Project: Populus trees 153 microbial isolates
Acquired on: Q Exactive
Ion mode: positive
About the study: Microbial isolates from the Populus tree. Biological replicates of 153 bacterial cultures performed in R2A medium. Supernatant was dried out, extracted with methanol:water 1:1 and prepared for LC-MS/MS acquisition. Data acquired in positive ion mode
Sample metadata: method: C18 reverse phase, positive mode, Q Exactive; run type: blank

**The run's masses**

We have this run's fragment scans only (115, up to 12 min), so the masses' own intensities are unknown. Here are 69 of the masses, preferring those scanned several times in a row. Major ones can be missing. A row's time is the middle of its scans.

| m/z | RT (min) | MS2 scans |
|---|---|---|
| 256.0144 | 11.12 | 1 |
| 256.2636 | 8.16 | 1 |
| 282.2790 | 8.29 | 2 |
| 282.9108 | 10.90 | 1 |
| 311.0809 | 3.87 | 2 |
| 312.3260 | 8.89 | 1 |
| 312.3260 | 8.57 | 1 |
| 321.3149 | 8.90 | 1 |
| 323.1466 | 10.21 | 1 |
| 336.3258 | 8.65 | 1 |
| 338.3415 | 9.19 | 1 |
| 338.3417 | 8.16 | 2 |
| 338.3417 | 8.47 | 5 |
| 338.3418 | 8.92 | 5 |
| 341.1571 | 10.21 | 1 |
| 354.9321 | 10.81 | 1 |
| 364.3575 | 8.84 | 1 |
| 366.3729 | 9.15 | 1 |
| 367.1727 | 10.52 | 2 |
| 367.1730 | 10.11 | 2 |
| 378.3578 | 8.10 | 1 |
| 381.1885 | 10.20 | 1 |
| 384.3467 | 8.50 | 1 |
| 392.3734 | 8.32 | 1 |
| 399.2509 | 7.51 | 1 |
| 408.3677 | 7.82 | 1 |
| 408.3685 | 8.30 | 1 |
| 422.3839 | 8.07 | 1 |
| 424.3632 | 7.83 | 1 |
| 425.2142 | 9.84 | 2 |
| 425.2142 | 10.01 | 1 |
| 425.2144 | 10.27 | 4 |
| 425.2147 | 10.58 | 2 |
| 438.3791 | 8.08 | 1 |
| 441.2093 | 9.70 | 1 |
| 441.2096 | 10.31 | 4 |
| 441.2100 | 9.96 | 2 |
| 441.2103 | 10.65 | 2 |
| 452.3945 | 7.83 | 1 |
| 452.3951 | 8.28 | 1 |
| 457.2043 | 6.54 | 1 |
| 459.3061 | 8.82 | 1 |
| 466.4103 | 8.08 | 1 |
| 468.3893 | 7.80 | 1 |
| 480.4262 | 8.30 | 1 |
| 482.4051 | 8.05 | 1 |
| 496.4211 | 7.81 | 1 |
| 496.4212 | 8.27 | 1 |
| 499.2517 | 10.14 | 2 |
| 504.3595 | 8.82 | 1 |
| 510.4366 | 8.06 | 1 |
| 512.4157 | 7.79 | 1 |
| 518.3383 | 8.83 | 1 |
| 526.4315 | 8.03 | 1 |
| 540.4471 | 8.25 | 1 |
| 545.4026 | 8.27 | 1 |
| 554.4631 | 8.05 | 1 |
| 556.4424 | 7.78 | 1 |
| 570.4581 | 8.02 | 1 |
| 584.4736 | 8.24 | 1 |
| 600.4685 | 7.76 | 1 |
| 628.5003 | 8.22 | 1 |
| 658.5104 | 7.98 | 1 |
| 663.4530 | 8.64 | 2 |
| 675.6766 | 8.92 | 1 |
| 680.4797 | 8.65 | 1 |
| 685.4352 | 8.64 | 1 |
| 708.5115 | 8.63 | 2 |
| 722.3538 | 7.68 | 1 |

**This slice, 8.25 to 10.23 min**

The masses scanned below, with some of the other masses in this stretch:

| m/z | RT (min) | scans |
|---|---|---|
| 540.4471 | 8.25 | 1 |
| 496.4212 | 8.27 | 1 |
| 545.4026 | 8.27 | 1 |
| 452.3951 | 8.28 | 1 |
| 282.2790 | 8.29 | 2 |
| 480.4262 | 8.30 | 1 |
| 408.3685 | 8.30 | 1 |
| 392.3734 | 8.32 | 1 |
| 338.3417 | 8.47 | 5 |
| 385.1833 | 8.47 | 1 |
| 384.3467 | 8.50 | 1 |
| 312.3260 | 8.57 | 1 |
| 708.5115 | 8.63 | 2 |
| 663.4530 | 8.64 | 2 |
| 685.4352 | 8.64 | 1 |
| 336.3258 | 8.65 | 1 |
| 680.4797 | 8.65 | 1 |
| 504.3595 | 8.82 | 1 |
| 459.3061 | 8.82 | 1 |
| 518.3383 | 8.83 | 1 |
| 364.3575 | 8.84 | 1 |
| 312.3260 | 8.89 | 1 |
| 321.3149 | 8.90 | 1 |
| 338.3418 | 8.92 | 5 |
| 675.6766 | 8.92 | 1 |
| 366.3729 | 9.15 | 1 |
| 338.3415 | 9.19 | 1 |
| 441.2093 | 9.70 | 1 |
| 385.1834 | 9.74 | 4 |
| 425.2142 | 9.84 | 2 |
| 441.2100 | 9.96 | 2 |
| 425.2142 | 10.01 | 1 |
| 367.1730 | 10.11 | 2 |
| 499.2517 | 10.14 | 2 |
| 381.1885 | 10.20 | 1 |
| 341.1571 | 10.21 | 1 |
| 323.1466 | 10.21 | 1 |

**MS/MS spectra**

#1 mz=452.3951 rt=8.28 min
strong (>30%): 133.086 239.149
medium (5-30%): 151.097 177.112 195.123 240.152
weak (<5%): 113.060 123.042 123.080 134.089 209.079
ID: Likely formula C24H50O6 ([M+NH4]+, ion C24H54NO6+). (p = 0.75).
Assigned peaks: 239.149 C10H23O6+; 195.123 C8H19O5+; 151.097 C6H15O4+

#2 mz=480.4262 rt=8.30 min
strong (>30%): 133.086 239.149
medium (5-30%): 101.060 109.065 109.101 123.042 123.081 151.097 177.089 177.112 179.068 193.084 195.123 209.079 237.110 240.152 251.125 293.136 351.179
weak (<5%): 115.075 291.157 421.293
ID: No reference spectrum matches. No confident formula. Low-mass fragments fit 151.097 C6H15O4+, 133.086 C6H13O3+, 109.101 C8H13+, 109.065 C7H9O+, 101.060 C5H9O2+. Commonly read as 133.086 (polyethylene glycol unit), though other structures fit.

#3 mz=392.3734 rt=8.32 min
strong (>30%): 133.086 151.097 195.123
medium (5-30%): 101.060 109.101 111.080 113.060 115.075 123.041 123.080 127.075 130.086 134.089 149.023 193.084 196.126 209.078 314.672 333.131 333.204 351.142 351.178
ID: Tentative composition C22H50NO4+. (p = 0.68).
Ranked candidates for C22H46O4 [M+NH4]+: 2-[2-(2-hexadecoxyethoxy)ethoxy]ethanol, CCCCCCCCCCCCCCCCOCCOCCOCCO: 0.32; other: 0.68
Assigned peaks: 151.097 C6H15O4+; 127.075 C7H11O2+; 115.075 C6H11O2+; 113.060 C6H9O2+; 111.080 C7H11O+; 109.101 C8H13+; 101.060 C5H9O2+

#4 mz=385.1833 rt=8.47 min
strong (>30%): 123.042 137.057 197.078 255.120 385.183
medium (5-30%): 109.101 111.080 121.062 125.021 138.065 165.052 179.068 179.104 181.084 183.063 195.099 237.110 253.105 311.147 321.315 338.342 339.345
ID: Tentative composition C17H30NaO8+. (p = 0.60).
Assigned peaks: 385.183 precursor; 311.147 C14H24NaO6+; 255.120 C11H20NaO5+; 253.105 C11H18NaO5+; 237.110 C11H18NaO4+; 197.078 C8H14NaO4+; 195.099 C9H16NaO3+; 183.063 C7H12NaO4+; 181.084 C8H14NaO3+; 179.104 C9H16NaO2+; 179.068 C8H12NaO3+; 165.052 C7H10NaO3+; 137.057 C6H10NaO2+; 125.021 C4H6NaO3+; 121.062 C6H10NaO+; 111.080 C7H11O+; 109.101 C8H13+

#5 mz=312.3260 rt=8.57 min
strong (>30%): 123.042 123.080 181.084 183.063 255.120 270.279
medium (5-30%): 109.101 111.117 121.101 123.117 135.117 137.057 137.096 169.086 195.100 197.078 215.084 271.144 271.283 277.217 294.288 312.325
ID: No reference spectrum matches. No confident formula. Mass differences fit C3H6 to 270.279. Low-mass fragments fit 111.117 C8H15+, 109.101 C8H13+.

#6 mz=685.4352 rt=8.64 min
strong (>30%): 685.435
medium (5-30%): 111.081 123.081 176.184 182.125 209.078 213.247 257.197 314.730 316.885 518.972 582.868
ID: Tentative composition C42H63NaO4P+. Another ion of the same compound would help confirm this.

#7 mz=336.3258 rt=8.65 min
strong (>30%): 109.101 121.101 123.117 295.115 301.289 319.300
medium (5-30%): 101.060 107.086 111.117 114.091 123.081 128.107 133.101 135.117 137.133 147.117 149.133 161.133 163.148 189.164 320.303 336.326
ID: Tentatively the lipid FA 22:2 amide (C22H41NO, [M+H]+). (p = 0.55).
Assigned peaks: 336.326 precursor; 319.300 C22H39O+; 301.289 C22H37+; 163.148 C12H19+; 161.133 C12H17+; 149.133 C11H17+; 147.117 C11H15+; 137.133 C10H17+; 135.117 C10H15+; 133.101 C10H13+; 128.107 C7H14NO+; 123.117 C9H15+; 121.101 C9H13+; 114.091 C6H12NO+; 111.117 C8H15+; 109.101 C8H13+; 107.086 C8H11+

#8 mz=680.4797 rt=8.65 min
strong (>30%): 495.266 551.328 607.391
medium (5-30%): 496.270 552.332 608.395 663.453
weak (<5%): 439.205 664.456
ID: [M+NH4]+ of C42H63O4P, probably Tris(2,4-di-tert-butylphenyl)phosphate, CC(C)(C)c1ccc(OP(=O)(Oc2ccc(C(C)(C)C)cc2C(C)(C)C)Oc2ccc(C(C)(C)C)cc2C(C)(C)C)c(C(C)(C)C)c1. (p = 0.80).
Ranked candidates for C42H63O4P [M+NH4]+: Tris(2,4-di-tert-butylphenyl)phosphate, CC(C)(C)c1ccc(OP(=O)(Oc2ccc(C(C)(C)C)cc2C(C)(C)C)Oc2ccc(C(C)(C)C)cc2C(C)(C)C)c(C(C)(C)C)c1: 0.80; other: 0.20
Assigned peaks: 663.453 C42H64O4P+; 607.391 C38H56O4P+; 551.328 C34H48O4P+; 495.266 C30H40O4P+; 439.205 C26H32O4P+

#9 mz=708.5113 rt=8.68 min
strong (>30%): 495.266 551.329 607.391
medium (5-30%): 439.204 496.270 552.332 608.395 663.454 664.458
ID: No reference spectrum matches. Ranked ion formulas (unconfirmed): C44H71NO4P+, score 0.12. Mass differences fit C2H7N to 663.454.

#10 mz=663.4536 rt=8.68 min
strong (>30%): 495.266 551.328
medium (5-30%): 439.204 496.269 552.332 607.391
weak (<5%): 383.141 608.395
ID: Elutes with scan 8, and together they fit one molecule, C42H63O4P, as [M+NH4]+ there and [M+H]+ here. [M+H]+ of Tris(2,4-di-tert-butylphenyl)phosphate (C42H63O4P); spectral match. CC(C)(C)c1ccc(OP(=O)(Oc2ccc(C(C)(C)C)cc2C(C)(C)C)Oc2ccc(C(C)(C)C)cc2C(C)(C)C)c(C(C)(C)C)c1.
Assigned peaks: 607.391 C38H56O4P+; 551.328 C34H48O4P+; 495.266 C30H40O4P+; 439.204 C26H32O4P+; 383.141 C22H24O4P+

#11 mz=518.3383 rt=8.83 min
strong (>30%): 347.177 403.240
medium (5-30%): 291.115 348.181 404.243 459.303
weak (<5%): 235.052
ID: Likely formula C30H45O4P ([M+NH4]+, ion C30H49NO4P+). (p = 0.80).
Ranked candidates for C30H45O4P [M+NH4]+: CC(=O)OP(Oc1ccc(C(C)(C)C)cc1C(C)(C)C)Oc1ccc(C(C)(C)C)cc1C(C)(C)C (in silico): 0.20; other: 0.80
Assigned peaks: 459.303 C28H44O3P+; 403.240 C24H36O3P+; 347.177 C20H28O3P+; 291.115 C16H20O3P+

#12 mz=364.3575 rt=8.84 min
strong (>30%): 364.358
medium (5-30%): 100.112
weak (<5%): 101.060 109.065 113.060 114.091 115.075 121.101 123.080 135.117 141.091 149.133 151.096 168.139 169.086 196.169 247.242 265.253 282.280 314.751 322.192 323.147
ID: Tentatively the lipid FA 18:1 amide of cyclohexylamine (C24H45NO, [M+H]+). (p = 0.51).
Assigned peaks: 364.358 precursor; 282.280 C18H36NO+; 265.253 C18H33O+; 247.242 C18H31+; 196.169 C12H22NO+; 168.139 C10H18NO+; 149.133 C11H17+; 135.117 C10H15+; 121.101 C9H13+; 114.091 C6H12NO+; 109.065 C7H9O+; 100.112 C6H14N+

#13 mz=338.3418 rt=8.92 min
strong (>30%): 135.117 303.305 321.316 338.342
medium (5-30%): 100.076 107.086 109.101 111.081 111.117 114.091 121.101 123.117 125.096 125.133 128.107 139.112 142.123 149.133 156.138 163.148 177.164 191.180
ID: FA 22:1 amide, C22H43NO, [M+H]+ (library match).
Assigned peaks: 338.342 precursor; 321.316 C22H41O+; 303.305 C22H39+; 177.164 C13H21+; 163.148 C12H19+; 156.138 C9H18NO+; 149.133 C11H17+; 142.123 C8H16NO+; 139.112 C9H15O+; 135.117 C10H15+; 128.107 C7H14NO+; 125.133 C9H17+; 123.117 C9H15+; 121.101 C9H13+; 114.091 C6H12NO+; 111.117 C8H15+; 109.101 C8H13+

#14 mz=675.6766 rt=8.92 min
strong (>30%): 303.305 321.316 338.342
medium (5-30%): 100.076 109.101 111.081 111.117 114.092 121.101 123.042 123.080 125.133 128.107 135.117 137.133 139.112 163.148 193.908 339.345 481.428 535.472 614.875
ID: Comes out with scan 13, and the two masses fit one molecule, C22H43NO, as [M+H]+ there and [2M+H]+ here. That would make the ion C44H87N2O2+.
Assigned peaks: 338.342 C22H44NO+; 321.316 C22H41O+; 303.305 C22H39+; 163.148 C12H19+; 139.112 C9H15O+; 137.133 C10H17+; 135.117 C10H15+; 128.107 C7H14NO+; 125.133 C9H17+; 121.101 C9H13+; 114.092 C6H12NO+; 111.117 C8H15+; 111.081 C7H11O+; 109.101 C8H13+; 100.076 C5H10NO+

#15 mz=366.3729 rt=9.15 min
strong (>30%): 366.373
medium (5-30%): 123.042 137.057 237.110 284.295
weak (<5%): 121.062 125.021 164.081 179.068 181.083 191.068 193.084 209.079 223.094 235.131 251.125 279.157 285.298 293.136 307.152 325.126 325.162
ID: Tentative composition C24H48NO+. (p = 0.70).
Ranked candidates for C24H47NO [M+H]+: N-cyclohexyloctadecanamide, CCCCCCCCCCCCCCCCCC(=O)NC1CCCCC1: 0.35; other: 0.65
Assigned peaks: 366.373 precursor; 284.295 C18H38NO+

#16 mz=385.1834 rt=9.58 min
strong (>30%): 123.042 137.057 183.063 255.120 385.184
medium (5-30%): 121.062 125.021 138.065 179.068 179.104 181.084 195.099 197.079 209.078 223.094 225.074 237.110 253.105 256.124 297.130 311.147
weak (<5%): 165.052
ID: Tentative composition C17H30NaO8+. (p = 0.60).
Assigned peaks: 385.184 precursor; 311.147 C14H24NaO6+; 297.130 C13H22NaO6+; 255.120 C11H20NaO5+; 253.105 C11H18NaO5+; 237.110 C11H18NaO4+; 225.074 C9H14NaO5+; 223.094 C10H16NaO4+; 209.078 C9H14NaO4+; 197.079 C8H14NaO4+; 195.099 C9H16NaO3+; 183.063 C7H12NaO4+; 181.084 C8H14NaO3+; 179.104 C9H16NaO2+; 179.068 C8H12NaO3+; 165.052 C7H10NaO3+; 137.057 C6H10NaO2+; 125.021 C4H6NaO3+; 121.062 C6H10NaO+

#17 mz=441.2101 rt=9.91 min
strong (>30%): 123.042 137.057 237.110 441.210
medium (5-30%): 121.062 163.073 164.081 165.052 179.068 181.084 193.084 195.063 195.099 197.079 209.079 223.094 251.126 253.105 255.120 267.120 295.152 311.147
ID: Likely formula C20H34O9 ([M+Na]+, ion C20H34NaO9+). (p = 0.85).
Assigned peaks: 441.210 precursor; 311.147 C14H24NaO6+; 295.152 C14H24NaO5+; 267.120 C12H20NaO5+; 255.120 C11H20NaO5+; 253.105 C11H18NaO5+; 251.126 C12H20NaO4+; 237.110 C11H18NaO4+; 223.094 C10H16NaO4+; 209.079 C9H14NaO4+; 197.079 C8H14NaO4+; 195.099 C9H16NaO3+; 195.063 C8H12NaO4+; 193.084 C9H14NaO3+; 181.084 C8H14NaO3+; 179.068 C8H12NaO3+; 165.052 C7H10NaO3+; 163.073 C8H12NaO2+; 137.057 C6H10NaO2+; 121.062 C6H10NaO+

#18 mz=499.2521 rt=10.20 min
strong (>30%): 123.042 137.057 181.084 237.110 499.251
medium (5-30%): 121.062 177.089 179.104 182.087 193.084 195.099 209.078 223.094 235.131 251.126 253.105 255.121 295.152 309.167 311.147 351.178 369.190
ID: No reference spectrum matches. Ranked ion formulas (unconfirmed): C23H40NaO10+, score 0.33.

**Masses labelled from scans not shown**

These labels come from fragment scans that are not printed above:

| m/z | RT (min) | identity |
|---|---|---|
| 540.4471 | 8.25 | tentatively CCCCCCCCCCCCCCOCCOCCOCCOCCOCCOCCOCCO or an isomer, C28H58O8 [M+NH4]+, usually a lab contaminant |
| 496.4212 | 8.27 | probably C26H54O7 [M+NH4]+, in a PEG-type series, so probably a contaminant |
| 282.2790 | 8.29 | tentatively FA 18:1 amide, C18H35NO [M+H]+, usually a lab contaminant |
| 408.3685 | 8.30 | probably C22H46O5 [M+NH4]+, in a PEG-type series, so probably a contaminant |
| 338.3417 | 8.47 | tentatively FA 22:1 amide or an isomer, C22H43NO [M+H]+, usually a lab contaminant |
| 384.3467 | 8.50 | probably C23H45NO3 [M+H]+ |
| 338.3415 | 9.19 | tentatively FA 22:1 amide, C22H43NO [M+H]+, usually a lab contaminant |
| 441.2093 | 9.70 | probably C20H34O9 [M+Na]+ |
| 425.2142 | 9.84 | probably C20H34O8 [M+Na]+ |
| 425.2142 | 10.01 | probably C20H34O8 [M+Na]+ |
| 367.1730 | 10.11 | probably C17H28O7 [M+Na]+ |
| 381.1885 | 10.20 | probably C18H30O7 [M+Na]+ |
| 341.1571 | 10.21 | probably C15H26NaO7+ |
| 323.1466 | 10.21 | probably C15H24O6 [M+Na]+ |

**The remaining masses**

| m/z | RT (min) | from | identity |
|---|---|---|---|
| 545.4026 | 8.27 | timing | probably [M+Na]+ of the molecule that gives 540.4471 (tentatively CCCCCCCCCCCCCCOCCOCCOCCOCCOCCOCCOCCO or an isomer), usually a lab contaminant |
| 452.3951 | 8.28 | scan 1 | probably C24H50O6 [M+NH4]+, in a PEG-type series, so probably a contaminant |
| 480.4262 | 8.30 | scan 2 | unknown |
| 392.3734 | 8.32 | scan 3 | tentatively C22H50NO4+ |
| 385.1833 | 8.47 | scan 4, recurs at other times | tentatively C17H30NaO8+ (perhaps background, or a peak's tail) |
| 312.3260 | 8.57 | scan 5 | unknown |
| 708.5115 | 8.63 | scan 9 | unknown |
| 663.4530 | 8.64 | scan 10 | putatively Tris(2,4-di-tert-butylphenyl)phosphate, C42H63O4P [M+H]+, usually a lab contaminant |
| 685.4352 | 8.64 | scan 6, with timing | probably [M+Na]+ of the molecule that gives 663.4530 (putatively Tris(2,4-di-tert-butylphenyl)phosphate), usually a lab contaminant |
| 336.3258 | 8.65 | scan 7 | tentatively FA 22:2 amide, C22H41NO [M+H]+, usually a lab contaminant |
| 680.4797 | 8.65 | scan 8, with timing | probably [M+NH4]+ of the molecule that gives 663.4530 (putatively Tris(2,4-di-tert-butylphenyl)phosphate), usually a lab contaminant |
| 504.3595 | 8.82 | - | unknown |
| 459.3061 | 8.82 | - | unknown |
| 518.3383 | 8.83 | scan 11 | probably C30H45O4P [M+NH4]+ |
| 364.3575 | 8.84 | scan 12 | tentatively FA 18:1 amide of cyclohexylamine, C24H45NO [M+H]+, usually a lab contaminant |
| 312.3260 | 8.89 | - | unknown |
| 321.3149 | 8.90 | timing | probably [M+H-NH3]+ of the molecule that gives 338.3418 (putatively FA 22:1 amide), usually a lab contaminant |
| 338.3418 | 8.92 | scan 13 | putatively FA 22:1 amide, C22H43NO [M+H]+, usually a lab contaminant |
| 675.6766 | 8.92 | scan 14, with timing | probably [2M+H]+ of the molecule that gives 338.3418 (putatively FA 22:1 amide), usually a lab contaminant |
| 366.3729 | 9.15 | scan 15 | tentatively C24H48NO+ |
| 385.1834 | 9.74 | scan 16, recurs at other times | tentatively C17H30NaO8+ (perhaps background, or a peak's tail) |
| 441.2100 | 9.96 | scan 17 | probably C20H34O9 [M+Na]+ |
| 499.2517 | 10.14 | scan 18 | unknown |

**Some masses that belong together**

- At 8.25 min, 2 masses probably come from one molecule, tentatively CCCCCCCCCCCCCCOCCOCCOCCOCCOCCOCCOCCO or an isomer (C28H58O8), usually a lab contaminant: 540.4471 [M+NH4]+ and 545.4026 [M+Na]+.
- At 8.64 min, 3 masses probably come from one molecule, putatively Tris(2,4-di-tert-butylphenyl)phosphate (C42H63O4P), usually a lab contaminant: 663.4530 [M+H]+, 685.4352 [M+Na]+ and 680.4797 [M+NH4]+.
- At 8.92 min, 3 masses probably come from one molecule, putatively FA 22:1 amide (C22H43NO), usually a lab contaminant: 338.3418 [M+H]+, 675.6766 [2M+H]+ and 321.3149 [M+H-NH3]+.